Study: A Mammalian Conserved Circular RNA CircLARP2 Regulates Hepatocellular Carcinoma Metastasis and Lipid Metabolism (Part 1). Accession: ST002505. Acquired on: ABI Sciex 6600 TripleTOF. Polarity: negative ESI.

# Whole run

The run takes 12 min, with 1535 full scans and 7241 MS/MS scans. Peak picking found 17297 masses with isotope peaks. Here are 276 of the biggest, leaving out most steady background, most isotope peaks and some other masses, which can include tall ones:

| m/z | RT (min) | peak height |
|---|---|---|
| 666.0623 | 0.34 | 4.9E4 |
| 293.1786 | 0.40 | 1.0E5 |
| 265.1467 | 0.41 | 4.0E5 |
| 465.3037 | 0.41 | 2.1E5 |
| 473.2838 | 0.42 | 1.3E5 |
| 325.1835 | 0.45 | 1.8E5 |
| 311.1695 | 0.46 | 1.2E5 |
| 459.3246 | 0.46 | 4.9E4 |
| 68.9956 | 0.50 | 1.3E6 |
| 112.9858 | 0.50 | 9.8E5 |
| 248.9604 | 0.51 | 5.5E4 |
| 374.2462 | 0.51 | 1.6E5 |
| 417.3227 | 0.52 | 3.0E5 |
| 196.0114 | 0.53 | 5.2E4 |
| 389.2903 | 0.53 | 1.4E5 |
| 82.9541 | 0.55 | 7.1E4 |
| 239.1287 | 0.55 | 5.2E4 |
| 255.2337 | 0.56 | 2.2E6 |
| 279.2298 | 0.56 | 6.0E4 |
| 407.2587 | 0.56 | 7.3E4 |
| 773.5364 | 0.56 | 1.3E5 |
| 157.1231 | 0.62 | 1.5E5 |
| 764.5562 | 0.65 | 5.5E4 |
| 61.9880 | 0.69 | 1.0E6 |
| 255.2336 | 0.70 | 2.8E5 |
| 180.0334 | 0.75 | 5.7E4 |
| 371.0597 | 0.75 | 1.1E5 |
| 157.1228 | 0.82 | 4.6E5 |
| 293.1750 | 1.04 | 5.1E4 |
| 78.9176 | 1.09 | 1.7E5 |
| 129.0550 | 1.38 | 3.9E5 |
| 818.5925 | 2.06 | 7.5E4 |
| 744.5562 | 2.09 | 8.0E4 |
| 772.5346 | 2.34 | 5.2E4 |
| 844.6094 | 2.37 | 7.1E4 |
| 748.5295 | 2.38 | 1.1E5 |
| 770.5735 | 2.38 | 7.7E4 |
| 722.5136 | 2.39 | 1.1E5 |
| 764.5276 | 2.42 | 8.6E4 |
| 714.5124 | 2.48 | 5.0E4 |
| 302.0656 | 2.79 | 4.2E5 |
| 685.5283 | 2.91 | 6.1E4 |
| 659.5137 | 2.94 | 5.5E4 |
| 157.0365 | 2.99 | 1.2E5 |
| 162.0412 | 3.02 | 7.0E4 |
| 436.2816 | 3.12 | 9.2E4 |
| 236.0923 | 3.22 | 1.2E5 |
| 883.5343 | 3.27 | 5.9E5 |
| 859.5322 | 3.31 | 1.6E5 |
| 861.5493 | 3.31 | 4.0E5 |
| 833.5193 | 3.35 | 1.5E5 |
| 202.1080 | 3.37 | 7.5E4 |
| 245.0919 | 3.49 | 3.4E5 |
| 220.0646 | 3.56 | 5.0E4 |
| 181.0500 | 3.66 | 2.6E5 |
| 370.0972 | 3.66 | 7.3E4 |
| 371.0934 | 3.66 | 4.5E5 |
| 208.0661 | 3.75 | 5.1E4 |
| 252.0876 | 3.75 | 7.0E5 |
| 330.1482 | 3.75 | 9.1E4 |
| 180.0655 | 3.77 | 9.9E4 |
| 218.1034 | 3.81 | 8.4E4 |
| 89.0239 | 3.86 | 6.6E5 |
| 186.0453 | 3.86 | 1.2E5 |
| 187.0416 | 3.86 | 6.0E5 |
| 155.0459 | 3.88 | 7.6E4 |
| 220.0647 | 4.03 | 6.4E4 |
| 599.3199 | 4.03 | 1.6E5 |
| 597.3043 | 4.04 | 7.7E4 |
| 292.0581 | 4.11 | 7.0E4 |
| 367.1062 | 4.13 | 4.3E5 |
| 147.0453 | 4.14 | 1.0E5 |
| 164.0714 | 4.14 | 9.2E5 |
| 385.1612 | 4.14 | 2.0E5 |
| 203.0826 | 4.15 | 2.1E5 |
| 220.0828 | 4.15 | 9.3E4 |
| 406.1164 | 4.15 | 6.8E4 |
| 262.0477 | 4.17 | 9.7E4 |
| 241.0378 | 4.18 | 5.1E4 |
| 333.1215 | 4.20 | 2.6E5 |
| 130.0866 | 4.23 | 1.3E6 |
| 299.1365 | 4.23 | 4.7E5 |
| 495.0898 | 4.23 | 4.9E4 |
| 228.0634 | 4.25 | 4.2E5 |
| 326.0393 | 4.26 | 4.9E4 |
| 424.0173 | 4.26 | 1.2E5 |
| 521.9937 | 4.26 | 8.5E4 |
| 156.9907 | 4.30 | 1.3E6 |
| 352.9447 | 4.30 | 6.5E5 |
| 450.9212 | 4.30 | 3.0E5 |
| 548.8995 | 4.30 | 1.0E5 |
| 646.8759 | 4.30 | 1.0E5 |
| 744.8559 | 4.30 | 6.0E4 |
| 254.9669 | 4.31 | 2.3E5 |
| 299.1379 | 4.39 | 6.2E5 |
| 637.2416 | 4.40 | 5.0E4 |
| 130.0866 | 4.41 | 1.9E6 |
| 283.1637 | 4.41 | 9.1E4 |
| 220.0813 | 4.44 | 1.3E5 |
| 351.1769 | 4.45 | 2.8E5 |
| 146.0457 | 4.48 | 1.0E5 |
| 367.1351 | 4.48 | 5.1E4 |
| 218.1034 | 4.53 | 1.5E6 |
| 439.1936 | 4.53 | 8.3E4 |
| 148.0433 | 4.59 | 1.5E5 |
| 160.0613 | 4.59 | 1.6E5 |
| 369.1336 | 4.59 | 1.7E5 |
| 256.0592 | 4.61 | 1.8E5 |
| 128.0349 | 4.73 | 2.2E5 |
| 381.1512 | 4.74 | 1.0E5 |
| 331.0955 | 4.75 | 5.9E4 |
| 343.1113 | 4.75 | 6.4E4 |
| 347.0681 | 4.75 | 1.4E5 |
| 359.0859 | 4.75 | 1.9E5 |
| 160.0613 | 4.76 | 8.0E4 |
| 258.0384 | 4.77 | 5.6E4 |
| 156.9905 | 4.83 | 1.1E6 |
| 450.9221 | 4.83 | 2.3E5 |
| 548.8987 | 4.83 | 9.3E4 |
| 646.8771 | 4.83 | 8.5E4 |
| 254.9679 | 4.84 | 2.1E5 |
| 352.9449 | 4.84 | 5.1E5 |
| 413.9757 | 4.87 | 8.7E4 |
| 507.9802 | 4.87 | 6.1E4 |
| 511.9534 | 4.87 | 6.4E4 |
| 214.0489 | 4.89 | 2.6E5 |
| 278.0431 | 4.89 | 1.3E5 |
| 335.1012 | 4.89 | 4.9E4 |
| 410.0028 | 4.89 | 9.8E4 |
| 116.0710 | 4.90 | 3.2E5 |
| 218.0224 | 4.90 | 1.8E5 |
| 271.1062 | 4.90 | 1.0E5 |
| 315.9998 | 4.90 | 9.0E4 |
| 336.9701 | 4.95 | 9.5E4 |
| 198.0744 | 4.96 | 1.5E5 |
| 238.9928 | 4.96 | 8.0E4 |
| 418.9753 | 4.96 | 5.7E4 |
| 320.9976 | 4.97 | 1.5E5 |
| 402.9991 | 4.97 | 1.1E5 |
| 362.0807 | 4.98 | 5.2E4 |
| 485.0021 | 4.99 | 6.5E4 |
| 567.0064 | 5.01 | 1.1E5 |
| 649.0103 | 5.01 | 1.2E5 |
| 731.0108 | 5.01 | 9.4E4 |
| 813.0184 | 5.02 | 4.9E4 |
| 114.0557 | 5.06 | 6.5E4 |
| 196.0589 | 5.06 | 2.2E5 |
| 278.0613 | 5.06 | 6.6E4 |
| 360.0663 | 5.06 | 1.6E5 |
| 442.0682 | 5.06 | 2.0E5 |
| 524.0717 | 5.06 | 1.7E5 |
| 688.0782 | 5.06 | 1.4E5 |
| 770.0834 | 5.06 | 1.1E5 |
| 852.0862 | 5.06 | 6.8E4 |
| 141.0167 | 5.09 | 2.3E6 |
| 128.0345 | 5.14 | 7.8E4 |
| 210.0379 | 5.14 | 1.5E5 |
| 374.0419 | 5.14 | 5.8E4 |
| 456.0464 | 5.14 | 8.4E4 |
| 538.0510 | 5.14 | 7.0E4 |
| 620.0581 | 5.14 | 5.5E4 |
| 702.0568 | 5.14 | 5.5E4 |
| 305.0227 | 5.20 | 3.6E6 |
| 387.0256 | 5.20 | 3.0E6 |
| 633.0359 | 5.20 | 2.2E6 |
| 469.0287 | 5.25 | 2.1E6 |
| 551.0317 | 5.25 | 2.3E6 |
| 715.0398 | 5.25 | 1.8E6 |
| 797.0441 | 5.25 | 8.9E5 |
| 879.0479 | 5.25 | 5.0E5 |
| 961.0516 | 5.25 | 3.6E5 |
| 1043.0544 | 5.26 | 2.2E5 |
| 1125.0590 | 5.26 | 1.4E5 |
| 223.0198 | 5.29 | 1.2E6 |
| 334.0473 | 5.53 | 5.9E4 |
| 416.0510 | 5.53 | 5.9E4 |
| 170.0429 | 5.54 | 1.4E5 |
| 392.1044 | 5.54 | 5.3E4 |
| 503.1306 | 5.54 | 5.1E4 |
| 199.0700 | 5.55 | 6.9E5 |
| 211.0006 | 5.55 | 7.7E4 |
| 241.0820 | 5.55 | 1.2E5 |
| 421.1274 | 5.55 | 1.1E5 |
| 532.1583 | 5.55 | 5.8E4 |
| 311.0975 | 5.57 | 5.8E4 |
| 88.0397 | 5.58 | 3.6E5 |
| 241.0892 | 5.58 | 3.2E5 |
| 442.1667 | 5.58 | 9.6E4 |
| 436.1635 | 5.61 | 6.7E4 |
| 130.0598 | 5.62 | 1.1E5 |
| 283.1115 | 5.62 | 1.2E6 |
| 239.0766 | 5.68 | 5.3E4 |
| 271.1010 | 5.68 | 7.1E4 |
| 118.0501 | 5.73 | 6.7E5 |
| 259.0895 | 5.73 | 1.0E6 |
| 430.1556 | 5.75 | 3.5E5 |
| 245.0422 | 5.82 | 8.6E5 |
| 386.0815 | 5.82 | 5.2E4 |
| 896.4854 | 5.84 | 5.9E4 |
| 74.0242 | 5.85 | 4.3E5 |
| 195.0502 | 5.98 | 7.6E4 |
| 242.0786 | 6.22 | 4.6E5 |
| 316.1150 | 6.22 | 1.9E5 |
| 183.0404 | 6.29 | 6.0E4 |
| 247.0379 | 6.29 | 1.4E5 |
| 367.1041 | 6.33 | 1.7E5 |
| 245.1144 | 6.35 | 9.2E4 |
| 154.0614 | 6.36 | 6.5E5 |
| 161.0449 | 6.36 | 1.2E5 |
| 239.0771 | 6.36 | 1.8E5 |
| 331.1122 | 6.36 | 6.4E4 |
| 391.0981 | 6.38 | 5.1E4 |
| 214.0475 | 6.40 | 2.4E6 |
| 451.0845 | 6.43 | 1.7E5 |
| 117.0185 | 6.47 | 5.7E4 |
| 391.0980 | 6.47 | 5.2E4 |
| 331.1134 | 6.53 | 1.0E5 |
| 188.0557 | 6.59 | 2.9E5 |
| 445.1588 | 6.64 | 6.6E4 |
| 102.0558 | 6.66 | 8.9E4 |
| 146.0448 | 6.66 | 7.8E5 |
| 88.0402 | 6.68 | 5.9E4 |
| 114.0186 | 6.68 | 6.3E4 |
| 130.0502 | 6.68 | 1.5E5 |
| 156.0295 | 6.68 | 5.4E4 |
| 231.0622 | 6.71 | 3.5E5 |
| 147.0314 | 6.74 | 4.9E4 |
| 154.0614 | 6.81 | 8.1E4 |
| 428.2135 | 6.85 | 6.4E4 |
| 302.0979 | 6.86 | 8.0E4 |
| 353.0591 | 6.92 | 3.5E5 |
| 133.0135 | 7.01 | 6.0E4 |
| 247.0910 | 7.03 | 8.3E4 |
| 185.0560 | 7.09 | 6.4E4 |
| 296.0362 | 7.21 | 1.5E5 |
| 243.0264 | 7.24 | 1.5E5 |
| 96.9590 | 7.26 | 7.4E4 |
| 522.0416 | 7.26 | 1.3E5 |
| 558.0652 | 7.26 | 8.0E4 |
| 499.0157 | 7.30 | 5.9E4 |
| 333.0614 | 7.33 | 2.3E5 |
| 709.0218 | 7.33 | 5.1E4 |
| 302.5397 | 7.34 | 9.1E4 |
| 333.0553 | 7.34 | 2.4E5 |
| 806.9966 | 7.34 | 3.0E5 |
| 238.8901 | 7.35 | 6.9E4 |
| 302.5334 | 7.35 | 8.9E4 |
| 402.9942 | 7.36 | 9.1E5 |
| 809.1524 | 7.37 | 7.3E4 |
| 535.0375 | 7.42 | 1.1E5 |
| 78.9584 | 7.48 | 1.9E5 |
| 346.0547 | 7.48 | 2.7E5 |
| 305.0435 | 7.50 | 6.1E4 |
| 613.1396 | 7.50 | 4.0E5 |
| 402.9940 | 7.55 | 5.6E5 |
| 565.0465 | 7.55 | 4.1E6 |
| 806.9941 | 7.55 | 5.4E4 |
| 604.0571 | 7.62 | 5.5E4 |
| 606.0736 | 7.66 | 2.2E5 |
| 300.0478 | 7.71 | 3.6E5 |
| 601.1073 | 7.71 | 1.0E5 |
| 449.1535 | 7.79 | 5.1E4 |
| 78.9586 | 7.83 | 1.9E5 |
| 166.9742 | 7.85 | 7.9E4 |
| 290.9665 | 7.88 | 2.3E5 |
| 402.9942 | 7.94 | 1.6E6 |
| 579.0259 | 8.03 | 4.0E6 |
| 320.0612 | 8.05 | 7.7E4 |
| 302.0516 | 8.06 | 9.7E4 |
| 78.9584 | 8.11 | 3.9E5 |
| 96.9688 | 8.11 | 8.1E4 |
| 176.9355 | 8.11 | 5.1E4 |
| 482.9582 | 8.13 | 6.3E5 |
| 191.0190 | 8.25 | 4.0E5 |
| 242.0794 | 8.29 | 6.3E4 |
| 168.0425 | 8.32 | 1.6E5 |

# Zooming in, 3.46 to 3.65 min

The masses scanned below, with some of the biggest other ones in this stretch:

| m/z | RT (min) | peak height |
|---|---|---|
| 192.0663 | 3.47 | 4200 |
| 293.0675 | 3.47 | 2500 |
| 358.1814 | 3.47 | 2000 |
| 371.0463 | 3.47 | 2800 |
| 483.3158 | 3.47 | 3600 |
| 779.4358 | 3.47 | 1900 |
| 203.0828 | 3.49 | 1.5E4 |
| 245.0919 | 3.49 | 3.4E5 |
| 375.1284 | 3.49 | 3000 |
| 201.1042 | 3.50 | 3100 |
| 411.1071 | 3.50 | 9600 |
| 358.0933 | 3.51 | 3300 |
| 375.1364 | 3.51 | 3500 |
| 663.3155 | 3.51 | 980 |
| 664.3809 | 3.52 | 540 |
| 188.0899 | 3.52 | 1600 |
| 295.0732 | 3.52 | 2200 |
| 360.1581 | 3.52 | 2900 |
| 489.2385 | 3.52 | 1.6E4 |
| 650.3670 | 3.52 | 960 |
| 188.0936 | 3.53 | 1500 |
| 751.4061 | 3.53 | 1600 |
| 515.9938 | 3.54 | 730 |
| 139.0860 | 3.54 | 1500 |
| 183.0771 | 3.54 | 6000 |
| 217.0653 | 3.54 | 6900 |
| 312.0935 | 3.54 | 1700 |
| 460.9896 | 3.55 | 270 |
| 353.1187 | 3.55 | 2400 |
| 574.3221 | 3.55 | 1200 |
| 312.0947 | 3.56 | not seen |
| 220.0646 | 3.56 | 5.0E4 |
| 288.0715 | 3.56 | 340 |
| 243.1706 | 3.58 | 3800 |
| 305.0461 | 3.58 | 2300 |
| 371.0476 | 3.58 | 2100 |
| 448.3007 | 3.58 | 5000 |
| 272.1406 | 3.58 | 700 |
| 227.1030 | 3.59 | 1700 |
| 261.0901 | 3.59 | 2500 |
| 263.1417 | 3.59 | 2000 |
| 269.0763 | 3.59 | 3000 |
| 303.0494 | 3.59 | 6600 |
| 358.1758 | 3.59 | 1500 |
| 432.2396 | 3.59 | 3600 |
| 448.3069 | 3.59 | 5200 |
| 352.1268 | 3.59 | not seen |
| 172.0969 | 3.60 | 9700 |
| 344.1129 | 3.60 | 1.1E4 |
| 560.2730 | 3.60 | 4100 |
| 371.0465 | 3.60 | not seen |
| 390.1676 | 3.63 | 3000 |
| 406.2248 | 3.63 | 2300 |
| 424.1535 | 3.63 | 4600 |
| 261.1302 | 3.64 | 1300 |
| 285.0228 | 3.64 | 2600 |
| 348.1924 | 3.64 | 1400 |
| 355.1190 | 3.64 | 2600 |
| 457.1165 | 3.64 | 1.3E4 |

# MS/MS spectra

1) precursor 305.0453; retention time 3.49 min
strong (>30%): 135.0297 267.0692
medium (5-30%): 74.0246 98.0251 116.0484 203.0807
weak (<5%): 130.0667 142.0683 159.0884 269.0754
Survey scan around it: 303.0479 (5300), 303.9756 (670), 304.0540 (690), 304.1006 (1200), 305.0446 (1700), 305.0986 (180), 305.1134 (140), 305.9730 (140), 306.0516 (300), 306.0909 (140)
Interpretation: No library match. Formula: undetermined. Low-mass fragments fit 98.0251 C4H4NO2-, 74.0246 C2H4NO2-.

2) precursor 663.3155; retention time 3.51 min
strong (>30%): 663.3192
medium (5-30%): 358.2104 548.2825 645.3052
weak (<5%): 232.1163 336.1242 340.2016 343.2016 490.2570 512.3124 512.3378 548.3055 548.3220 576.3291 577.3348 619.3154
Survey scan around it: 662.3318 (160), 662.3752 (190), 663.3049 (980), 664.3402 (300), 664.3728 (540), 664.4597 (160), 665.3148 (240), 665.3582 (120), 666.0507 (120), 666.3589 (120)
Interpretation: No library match. Candidate ion formulas, none certain: C38H46F2N2O4P- 0.87. The first would be C38H47F2N2O4P as [M-H]-. Precursor loses H2O to 645.3052.

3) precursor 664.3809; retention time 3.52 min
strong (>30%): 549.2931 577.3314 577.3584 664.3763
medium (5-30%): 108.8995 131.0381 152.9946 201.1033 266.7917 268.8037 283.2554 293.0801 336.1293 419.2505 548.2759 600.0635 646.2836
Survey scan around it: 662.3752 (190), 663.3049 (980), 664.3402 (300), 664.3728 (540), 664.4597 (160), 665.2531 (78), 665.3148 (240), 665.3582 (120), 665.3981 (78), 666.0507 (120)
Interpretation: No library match. Candidate ion formulas, none certain: C32H59NO11P- 0.16.

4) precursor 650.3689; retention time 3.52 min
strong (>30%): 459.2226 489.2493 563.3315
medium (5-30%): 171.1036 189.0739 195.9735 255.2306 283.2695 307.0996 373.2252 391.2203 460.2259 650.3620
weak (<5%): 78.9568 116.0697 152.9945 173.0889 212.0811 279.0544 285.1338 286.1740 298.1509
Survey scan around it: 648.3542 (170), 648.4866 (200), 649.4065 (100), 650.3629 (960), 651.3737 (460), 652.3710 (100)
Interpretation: Probably PS 25:1;O, C31H58NO11P, as [M-H]-.
Fragment ions: 152.9945 = C3H6O5P-; 171.1036 = C9H15O3-; 255.2306 = C16H31O2-; 285.1338 = C14H21O6-; 298.1509 = C11H24NO8-; 373.2252 = C19H33O7-; 563.3315 = C28H52O9P- (loss of C3H5NO2); 650.3620 = C31H57NO11P- (precursor)

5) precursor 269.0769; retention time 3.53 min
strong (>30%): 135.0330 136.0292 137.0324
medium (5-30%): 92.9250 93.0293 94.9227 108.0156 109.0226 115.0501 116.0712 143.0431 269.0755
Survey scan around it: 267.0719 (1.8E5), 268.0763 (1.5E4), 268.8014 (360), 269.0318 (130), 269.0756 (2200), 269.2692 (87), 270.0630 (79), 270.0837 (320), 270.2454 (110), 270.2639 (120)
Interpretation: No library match. Formula: undetermined. Low-mass fragments fit 116.0712 C5H10NO2-, 115.0501 C4H7N2O2-.

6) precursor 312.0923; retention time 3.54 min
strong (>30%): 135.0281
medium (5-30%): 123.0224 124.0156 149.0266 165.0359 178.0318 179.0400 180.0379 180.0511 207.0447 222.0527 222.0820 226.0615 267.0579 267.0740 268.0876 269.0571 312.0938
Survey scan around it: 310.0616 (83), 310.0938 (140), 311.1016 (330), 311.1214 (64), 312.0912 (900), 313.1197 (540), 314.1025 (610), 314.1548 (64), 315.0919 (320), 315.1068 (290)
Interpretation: Ion formula C11H14N5O6-; adduct and structure open. A better scan would help confirm this.
Fragment ions: 124.0156 = C4H2N3O2-; 222.0527 = C9H8N3O4- (loss of C2H6N2O2); 267.0740 = C10H11N4O5- (loss of CH3NO); 312.0938 = C11H14N5O6- (precursor)

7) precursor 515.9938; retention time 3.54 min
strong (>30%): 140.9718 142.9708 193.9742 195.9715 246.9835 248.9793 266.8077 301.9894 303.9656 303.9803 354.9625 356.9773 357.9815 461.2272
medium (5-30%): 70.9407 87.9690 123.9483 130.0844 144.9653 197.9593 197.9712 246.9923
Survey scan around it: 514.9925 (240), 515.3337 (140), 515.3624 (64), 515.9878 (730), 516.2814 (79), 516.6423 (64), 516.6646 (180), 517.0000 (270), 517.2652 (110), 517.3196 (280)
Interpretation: Reads as inorganic or metal-containing ion.

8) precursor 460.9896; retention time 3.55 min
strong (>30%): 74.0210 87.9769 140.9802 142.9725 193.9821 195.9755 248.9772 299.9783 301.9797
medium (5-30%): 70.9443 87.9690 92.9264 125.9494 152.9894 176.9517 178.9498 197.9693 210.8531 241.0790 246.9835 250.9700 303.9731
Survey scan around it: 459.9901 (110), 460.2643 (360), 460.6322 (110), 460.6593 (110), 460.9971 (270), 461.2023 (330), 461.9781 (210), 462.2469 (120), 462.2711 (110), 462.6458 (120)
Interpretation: Reads as inorganic or metal-containing ion.

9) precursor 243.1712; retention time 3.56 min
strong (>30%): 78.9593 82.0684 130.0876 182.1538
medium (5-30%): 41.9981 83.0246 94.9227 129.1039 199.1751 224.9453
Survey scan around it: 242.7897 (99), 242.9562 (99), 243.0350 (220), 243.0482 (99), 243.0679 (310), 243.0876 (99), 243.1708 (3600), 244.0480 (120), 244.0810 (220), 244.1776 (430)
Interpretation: Ion C12H23N2O3-, likely [M-H]- of C12H24N2O3; structure open. Class: Carboxylic acids and derivatives.
Ranked candidates for C12H24N2O3 [M-H]-: H-Leu-Ile-OH, CCC(C)C(NC(=O)C(N)CC(C)C)C(=O)O: 0.20; Leucylleucine, CC(C)CC(N)C(=O)NC(CC(C)C)C(=O)O: 0.08; N-(6-aminohexanoyl)-6-aminohexanoic acid, NCCCCCC(=O)NCCCCCC(=O)O: 0.04; 2-[[(2S)-2-amino-4-methylpentanoyl]amino]hexanoic acid, CCCCC(NC(=O)C(N)CC(C)C)C(=O)O: 0.03; other: 0.65
Fragment ions: 41.9981 = CNO-; 83.0246 = C3H3N2O-; 129.1039 = C6H13N2O-; 130.0876 = C6H12NO2-; 182.1538 = C11H20NO- (loss of CH3NO2)

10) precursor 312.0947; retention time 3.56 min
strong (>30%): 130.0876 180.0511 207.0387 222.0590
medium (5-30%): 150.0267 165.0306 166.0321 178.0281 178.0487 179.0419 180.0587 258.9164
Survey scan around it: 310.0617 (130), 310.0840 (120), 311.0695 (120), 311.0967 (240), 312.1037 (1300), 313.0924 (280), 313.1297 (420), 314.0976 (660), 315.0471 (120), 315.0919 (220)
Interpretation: Ion formula C11H14N5O6-; adduct and structure open. A better scan would help confirm this.
Fragment ions: 165.0306 = C7H5N2O3-

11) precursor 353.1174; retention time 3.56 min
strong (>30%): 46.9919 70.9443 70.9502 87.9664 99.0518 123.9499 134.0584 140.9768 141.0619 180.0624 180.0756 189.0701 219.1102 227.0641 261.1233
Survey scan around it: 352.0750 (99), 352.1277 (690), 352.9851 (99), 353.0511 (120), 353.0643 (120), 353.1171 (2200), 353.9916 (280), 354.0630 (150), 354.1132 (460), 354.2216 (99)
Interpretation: Best ion formula, uncertain: C16H21N2O5S-.
Ranked candidates for C16H22N2O5S [M-H]-: N-acetyl-methionyl-tyrosine, CSCCC(NC(C)=O)C(=O)NC(Cc1ccc(O)cc1)C(=O)O: 0.35; other: 0.65
Fragment ions: 140.9768 = C4HN2O2S-; 227.0641 = C13H11N2S-; 261.1233 = C14H17N2O3- (loss of C2H4O2S)

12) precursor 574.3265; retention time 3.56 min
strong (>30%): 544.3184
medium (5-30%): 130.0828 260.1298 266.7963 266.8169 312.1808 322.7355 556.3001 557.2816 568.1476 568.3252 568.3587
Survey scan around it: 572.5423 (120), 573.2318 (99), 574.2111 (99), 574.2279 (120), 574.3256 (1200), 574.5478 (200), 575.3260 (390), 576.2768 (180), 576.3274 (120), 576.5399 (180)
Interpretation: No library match. Candidate ion formulas, none certain: C25H52NO11S- 0.20. Precursor loses CH2O to 544.3184.

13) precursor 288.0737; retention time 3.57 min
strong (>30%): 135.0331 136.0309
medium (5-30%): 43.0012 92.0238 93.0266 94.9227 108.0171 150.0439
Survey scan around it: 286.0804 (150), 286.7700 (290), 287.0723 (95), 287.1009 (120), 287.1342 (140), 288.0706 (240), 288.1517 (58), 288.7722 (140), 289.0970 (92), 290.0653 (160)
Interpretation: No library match. Formula: undetermined.

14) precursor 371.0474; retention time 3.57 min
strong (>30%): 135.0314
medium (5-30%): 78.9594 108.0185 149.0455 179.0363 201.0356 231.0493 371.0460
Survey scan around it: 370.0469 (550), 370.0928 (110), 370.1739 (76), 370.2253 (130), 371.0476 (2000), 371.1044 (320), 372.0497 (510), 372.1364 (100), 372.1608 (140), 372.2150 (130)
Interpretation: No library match. Candidate ion formulas, none certain: C15H16ClN2O5S- 0.11.

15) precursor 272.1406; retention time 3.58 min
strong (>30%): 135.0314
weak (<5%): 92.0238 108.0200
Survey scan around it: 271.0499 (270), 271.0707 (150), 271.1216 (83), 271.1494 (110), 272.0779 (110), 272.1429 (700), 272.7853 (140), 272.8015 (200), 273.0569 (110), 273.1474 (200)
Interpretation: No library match. Candidate ion formulas, none certain: C15H18N3O2- 0.65. The first would be C15H19N3O2 as [M-H]-.

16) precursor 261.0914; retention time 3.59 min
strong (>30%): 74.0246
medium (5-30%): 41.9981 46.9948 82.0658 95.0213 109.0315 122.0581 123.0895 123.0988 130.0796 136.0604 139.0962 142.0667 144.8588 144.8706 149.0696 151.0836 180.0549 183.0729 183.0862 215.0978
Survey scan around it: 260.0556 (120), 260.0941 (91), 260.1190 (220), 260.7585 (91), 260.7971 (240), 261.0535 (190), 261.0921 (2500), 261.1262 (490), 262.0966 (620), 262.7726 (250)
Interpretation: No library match. Candidate ion formulas, none certain: C10H17N2O4S- 0.58. The first would be C10H18N2O4S as [M-H]-. Assuming C10H17N2O4S-: assigned product ions: 142.0667 C10H8N-, 136.0604 C4H10NO4-, 109.0315 C3H9O2S-, 82.0658 C5H8N-, 74.0246 C2H4NO2-, 46.9948 CH3S-, 41.9981 CNO-.

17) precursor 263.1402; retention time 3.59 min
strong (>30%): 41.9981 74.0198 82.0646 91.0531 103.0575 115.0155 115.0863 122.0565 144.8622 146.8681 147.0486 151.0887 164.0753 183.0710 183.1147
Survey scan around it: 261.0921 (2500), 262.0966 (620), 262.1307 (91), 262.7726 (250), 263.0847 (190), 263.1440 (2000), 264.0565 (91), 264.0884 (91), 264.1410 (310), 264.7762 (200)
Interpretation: Likely Valylphenylalanine, CC(C)C(N)C(=O)NC(Cc1ccccc1)C(=O)O or a close isomer (C14H20N2O3, [M-H]-). Much of the strong signal is not assigned to this ion.

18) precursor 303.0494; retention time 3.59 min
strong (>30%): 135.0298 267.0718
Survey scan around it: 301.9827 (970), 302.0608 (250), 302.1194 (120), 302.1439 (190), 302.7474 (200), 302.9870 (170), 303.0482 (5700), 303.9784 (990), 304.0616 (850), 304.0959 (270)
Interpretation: Likely Inosine, O=c1nc[nH]c2c1ncn2C1OC(CO)C(O)C1O (C10H12N4O5, [M+Cl]-).
Ranked candidates for C10H12N4O5 [M+Cl]-: Inosine, O=c1nc[nH]c2c1ncn2C1OC(CO)C(O)C1O: 0.78; other: 0.22
Fragment ions: 267.0718 = C10H11N4O5- (loss of HCl)

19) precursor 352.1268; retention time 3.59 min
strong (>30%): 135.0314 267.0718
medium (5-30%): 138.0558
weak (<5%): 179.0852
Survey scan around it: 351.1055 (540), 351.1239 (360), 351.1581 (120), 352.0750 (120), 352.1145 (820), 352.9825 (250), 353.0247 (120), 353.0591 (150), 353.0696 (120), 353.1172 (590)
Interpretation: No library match. Formula: undetermined.

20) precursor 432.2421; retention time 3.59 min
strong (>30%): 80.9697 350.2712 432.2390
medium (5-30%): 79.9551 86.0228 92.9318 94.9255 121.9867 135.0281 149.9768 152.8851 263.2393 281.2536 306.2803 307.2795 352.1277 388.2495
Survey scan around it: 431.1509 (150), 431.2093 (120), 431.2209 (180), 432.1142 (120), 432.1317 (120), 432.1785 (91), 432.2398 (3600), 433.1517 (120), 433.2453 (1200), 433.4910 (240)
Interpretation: Best ion formula, uncertain: C21H38NO6S-.
Fragment ions: 135.0281 = C8H7S-; 263.2393 = C18H31O-; 306.2803 = C20H36NO-; 350.2712 = C21H36NO3- (loss of H2O3S); 388.2495 = C20H38NO4S- (loss of CO2); 432.2390 = C21H38NO6S- (precursor)

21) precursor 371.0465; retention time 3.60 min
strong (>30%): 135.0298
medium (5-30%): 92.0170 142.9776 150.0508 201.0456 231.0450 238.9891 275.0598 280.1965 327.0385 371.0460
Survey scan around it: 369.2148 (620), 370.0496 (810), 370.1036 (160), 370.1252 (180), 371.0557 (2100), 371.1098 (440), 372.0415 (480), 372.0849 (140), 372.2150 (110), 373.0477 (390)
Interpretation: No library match. Candidate ion formulas, none certain: C15H16ClN2O5S- 0.09.

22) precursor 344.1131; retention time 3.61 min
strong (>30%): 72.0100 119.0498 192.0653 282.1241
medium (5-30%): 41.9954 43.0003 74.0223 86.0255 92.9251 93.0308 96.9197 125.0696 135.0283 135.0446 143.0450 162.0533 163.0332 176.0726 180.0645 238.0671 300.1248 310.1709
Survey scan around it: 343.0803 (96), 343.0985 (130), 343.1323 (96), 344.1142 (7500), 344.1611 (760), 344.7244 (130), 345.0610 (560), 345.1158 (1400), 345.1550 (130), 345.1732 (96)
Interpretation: Ion C18H18NO6-, likely [M-H]- of C18H19NO6; structure open.
Fragment ions: 72.0100 = C2H2NO2-; 86.0255 = C3H4NO2-; 119.0498 = C8H7O-; 135.0446 = C8H7O2-; 176.0726 = C10H10NO2-; 192.0653 = C10H10NO3-; 300.1248 = C17H18NO4- (loss of CO2)

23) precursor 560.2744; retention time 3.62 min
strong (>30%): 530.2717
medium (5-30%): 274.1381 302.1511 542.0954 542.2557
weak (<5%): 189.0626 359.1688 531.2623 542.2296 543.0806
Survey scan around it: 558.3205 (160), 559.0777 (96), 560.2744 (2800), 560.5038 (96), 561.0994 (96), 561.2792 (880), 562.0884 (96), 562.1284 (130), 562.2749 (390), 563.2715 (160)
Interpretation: Best ion formula, uncertain: C24H48ClNO9P-. This ion alone may not settle the call.

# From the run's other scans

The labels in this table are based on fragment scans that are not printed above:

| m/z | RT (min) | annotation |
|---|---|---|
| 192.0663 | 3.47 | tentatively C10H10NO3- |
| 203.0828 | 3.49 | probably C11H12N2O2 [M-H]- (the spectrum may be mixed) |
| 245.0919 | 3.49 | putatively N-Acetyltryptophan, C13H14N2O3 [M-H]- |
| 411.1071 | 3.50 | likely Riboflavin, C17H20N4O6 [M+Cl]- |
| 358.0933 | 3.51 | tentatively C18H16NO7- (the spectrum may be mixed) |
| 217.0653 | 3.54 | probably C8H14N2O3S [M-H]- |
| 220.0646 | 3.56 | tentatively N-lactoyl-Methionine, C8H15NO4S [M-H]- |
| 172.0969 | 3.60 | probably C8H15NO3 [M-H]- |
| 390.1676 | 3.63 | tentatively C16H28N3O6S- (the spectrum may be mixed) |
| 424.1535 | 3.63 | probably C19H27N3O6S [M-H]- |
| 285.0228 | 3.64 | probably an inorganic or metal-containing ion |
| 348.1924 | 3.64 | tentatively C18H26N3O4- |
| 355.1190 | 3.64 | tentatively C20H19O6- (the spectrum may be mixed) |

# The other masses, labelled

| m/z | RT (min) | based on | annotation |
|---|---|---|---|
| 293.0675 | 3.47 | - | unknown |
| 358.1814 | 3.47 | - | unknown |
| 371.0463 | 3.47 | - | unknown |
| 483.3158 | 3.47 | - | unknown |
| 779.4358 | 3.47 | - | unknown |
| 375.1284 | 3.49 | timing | probably [M-H]- of the molecule that gives 411.1071 (likely Riboflavin) |
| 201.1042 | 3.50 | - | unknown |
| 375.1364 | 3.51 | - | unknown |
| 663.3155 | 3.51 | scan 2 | unknown |
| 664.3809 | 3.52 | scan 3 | unknown |
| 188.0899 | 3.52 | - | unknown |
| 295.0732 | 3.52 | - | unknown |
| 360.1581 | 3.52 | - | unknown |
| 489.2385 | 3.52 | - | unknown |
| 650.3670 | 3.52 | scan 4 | likely PS 25:1;O, C31H58NO11P [M-H]- |
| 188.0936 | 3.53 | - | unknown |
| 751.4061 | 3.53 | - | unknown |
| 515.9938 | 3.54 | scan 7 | probably an inorganic or metal-containing ion |
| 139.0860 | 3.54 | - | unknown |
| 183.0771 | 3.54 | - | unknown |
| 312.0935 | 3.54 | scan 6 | probably C11H14N5O6- |
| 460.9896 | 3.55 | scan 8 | probably an inorganic or metal-containing ion |
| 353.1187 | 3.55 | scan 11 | tentatively C16H21N2O5S- |
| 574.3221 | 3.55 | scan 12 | unknown |
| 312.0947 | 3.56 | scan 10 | probably C11H14N5O6- (not in the survey scan, so doubtful) |
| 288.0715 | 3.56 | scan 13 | unknown |
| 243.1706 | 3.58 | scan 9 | probably C12H24N2O3 [M-H]- |
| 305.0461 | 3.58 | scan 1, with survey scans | probably an isotope peak of 303.0494 |
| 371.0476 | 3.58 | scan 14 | unknown |
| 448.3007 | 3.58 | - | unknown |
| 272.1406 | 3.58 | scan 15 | unknown |
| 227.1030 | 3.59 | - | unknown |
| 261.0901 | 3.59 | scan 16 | unknown |
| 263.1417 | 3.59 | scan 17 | likely Valylphenylalanine or an isomer, C14H20N2O3 [M-H]- (the spectrum may be mixed) |
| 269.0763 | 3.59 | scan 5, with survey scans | probably an isotope peak of 267.0722 |
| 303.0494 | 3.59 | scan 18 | likely Inosine, C10H12N4O5 [M+Cl]- |
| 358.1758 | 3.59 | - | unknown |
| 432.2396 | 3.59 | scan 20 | tentatively C21H38NO6S- |
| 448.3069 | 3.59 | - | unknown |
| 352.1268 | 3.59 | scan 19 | unknown |
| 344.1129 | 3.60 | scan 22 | probably C18H19NO6 [M-H]- |
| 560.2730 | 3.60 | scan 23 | tentatively C24H48ClNO9P- |
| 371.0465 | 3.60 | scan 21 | unknown |
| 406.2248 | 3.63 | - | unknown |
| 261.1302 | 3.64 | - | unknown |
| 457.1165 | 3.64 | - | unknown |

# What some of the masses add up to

- At 3.50 min, 2 masses probably come from one molecule, likely Riboflavin (C17H20N4O6): 411.1071 [M+Cl]- and 375.1284 [M-H]-.